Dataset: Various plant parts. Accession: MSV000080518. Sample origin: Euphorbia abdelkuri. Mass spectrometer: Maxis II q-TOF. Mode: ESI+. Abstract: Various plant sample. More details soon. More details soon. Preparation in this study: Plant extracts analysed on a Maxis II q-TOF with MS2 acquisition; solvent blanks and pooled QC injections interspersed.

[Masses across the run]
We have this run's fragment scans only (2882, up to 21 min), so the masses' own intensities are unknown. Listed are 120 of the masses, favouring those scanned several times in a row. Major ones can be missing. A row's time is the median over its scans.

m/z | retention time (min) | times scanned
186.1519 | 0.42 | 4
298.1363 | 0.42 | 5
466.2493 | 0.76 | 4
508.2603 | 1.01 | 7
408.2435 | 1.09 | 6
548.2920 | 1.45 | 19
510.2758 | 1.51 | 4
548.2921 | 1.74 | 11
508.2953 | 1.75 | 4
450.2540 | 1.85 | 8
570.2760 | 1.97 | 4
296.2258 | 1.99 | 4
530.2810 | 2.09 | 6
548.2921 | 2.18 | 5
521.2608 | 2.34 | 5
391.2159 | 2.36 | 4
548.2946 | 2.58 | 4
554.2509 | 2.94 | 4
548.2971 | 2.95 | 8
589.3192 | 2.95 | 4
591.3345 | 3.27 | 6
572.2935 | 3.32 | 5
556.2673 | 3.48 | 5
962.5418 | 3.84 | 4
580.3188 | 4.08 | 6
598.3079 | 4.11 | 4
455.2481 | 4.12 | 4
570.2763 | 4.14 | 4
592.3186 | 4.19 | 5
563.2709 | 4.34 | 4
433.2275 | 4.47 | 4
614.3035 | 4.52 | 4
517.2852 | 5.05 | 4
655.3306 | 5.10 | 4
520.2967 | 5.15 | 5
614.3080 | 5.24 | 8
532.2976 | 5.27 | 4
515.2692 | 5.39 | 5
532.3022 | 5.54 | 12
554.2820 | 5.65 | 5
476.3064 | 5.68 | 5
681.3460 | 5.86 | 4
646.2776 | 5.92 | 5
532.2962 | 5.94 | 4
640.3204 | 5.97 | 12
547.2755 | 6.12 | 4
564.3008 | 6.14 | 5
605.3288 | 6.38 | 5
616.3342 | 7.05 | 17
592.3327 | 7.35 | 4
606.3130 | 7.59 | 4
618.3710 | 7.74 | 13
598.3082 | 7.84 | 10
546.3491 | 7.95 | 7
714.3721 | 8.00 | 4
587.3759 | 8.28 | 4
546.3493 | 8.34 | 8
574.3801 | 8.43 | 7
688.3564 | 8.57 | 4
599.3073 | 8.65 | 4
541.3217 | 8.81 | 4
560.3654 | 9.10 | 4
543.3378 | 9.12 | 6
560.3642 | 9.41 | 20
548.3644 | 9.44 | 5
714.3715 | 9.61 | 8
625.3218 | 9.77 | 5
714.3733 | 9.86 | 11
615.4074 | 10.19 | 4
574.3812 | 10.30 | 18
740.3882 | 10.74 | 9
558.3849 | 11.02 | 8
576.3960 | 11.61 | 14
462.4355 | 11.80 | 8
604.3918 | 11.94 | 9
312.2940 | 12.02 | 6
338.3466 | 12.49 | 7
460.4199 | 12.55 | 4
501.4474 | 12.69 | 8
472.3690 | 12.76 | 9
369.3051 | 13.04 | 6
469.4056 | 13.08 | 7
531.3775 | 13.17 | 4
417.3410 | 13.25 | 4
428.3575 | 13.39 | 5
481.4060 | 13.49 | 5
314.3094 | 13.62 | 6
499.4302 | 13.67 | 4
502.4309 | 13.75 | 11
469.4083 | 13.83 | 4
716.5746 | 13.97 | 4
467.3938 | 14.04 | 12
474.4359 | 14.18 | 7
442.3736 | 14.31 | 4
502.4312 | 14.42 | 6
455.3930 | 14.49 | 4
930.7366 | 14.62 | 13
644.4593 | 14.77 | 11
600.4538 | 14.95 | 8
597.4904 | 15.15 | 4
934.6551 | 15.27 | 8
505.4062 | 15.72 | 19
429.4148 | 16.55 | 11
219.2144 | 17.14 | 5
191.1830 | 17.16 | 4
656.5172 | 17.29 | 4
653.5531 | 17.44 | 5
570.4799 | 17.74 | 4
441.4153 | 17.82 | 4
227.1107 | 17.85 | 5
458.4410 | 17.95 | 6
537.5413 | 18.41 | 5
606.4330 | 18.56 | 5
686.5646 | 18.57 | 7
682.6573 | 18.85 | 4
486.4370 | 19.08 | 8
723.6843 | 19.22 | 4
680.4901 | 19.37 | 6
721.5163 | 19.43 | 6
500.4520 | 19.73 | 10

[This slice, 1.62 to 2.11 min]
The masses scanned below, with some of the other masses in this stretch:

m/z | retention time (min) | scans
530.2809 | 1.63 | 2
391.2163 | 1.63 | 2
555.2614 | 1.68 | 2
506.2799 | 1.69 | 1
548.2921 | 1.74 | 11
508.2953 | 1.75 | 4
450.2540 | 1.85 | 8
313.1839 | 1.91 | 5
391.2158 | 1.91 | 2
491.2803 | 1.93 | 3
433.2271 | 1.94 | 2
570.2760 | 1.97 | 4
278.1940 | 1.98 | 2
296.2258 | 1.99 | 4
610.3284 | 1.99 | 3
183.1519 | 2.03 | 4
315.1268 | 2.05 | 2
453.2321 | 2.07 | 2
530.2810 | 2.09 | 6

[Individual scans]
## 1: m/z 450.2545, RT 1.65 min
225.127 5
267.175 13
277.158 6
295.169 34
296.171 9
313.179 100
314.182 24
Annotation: Ion C24H36NO7+, likely [M+NH4]+ of C24H32O7; structure open.

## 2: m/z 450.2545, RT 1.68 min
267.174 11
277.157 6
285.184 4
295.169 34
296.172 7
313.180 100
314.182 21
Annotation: Assigned ions: 285.184 C19H25O2+, 267.174 C19H23O+. Ion C24H36NO7+, likely [M+NH4]+ of C24H32O7; structure open.

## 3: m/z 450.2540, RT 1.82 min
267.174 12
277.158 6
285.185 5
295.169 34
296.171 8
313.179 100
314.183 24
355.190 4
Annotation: Fragment formulas: 355.190 C22H27O4+, 285.185 C19H25O2+, 267.174 C19H23O+. Ion C24H36NO7+, likely [M+NH4]+ of C24H32O7; structure open.

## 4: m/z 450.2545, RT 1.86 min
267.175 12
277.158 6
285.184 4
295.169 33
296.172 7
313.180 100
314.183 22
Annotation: Assigned product ions: 285.184 C19H25O2+, 267.175 C19H23O+. Ion C24H36NO7+, likely [M+NH4]+ of C24H32O7; structure open.

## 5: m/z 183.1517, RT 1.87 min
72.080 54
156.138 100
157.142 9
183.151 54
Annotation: Peaks explained: 156.138 C9H18NO+, 72.080 C4H10N+. The ion is C10H19N2O+.

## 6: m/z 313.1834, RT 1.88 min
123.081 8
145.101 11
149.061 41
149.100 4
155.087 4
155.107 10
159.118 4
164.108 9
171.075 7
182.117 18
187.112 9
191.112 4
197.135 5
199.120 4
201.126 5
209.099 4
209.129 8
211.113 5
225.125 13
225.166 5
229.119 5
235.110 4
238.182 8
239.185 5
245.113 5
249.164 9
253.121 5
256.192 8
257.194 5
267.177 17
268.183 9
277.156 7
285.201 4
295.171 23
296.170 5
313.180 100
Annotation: Losses from the precursor: CH2O2 to 267.177, C2H2O3 to 239.185.

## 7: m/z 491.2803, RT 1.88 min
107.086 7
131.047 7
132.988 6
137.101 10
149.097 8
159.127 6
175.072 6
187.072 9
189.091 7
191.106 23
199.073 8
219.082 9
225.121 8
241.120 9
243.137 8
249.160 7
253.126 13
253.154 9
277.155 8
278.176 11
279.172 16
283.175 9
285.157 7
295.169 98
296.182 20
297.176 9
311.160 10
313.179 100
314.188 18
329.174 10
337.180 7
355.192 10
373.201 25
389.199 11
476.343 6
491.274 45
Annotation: Ion formula probably C26H39N2O7+. Another ion of the same compound would help confirm this.

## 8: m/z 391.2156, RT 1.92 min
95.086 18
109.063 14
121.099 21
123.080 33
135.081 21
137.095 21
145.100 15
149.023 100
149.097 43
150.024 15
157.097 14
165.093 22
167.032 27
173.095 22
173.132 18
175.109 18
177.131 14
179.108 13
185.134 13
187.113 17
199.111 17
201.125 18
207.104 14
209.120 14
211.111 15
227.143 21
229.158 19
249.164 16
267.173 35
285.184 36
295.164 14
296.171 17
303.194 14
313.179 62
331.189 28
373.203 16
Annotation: Losses from the precursor: H2O to 373.203.

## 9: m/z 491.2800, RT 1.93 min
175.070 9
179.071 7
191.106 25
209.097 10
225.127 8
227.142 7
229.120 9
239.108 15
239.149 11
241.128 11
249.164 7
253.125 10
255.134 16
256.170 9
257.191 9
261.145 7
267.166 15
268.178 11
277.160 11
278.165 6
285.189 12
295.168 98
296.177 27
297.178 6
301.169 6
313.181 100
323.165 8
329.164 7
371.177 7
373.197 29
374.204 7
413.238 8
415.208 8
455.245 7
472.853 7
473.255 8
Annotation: Ion formula probably C26H39N2O7+. Another ion of the same compound would help confirm this.

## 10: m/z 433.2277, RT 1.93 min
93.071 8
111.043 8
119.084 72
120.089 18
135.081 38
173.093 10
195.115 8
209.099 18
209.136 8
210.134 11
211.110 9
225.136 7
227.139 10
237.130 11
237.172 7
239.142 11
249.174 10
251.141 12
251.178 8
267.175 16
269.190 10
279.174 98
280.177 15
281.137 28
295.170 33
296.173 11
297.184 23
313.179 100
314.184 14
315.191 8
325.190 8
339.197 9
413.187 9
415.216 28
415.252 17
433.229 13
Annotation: Losses from the precursor: H2O to 415.216. Fragments with one fitting formula: 93.071 C7H9+. Ranked ion formulas (unconfirmed): C22H33N4O3S+ 0.16.

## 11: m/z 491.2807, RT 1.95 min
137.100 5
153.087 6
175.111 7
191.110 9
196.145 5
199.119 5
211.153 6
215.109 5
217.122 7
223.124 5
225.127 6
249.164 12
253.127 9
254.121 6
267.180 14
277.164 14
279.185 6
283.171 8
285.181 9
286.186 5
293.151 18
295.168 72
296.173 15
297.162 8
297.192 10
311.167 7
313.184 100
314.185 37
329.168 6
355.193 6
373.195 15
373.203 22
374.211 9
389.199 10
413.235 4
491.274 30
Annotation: Ion formula probably C26H39N2O7+. Another ion of the same compound would help confirm this.

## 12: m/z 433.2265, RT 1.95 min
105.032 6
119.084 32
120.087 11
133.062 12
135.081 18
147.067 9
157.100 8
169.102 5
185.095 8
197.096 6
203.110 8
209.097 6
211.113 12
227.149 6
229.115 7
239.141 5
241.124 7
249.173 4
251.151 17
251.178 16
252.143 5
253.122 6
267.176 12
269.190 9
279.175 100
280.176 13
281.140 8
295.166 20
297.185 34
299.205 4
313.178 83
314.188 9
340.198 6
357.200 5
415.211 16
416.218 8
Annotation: Ion formula probably C24H33O7+. Another ion of the same compound would help confirm this.

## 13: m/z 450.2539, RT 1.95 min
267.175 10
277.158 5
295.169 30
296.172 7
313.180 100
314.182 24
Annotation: Ion C24H36NO7+, likely [M+NH4]+ of C24H32O7; structure open.

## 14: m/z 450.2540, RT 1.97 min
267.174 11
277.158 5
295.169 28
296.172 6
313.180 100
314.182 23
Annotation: Ion C24H36NO7+, likely [M+NH4]+ of C24H32O7; structure open.

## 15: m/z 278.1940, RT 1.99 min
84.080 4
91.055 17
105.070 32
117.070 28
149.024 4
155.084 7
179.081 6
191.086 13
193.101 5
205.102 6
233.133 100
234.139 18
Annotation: Ranked ion formulas (unconfirmed): C17H28NS+ 0.40.

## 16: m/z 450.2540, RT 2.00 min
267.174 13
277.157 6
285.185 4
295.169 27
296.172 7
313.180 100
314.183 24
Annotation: Fragments: 285.185 C19H25O2+, 267.174 C19H23O+. Ion C24H36NO7+, likely [M+NH4]+ of C24H32O7; structure open.

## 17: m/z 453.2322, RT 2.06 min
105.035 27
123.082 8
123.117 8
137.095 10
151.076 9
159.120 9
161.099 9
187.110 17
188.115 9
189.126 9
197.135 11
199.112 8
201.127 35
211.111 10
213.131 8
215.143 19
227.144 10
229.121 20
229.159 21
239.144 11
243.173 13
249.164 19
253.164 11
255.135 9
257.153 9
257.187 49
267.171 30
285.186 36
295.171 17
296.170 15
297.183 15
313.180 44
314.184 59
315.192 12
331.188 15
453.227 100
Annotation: Fragments with one fitting formula: 123.082 C8H11O+. Ranked ion formulas (unconfirmed): C25H33N4O2S+ 0.10.

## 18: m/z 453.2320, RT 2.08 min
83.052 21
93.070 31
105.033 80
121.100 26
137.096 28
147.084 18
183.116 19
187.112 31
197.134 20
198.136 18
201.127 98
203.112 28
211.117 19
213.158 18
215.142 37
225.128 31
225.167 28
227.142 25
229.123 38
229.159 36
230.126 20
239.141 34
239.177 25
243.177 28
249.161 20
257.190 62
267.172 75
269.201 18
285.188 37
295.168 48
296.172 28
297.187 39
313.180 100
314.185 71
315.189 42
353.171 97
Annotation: Ranked ion formulas (unconfirmed): C25H33N4O2S+ 0.10.

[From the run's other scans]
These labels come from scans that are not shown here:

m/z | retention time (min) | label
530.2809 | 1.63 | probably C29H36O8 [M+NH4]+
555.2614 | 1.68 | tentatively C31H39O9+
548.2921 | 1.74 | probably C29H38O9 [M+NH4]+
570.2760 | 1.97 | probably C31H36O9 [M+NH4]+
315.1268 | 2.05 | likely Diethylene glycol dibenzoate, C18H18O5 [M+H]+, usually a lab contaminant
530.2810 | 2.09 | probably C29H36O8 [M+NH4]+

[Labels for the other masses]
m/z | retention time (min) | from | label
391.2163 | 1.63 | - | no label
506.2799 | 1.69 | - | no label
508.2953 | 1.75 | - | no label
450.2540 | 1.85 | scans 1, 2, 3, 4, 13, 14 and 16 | probably C24H32O7 [M+NH4]+
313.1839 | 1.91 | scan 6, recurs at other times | no label (perhaps background, or a peak's tail)
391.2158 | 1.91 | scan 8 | no label
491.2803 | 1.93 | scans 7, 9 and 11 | tentatively C26H39N2O7+
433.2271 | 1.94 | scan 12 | tentatively C24H33O7+
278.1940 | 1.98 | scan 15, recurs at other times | no label (perhaps background, or a peak's tail)
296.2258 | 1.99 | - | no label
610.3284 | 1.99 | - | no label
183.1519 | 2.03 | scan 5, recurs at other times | C10H19N2O+ (perhaps background, or a peak's tail)
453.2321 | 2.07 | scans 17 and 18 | no label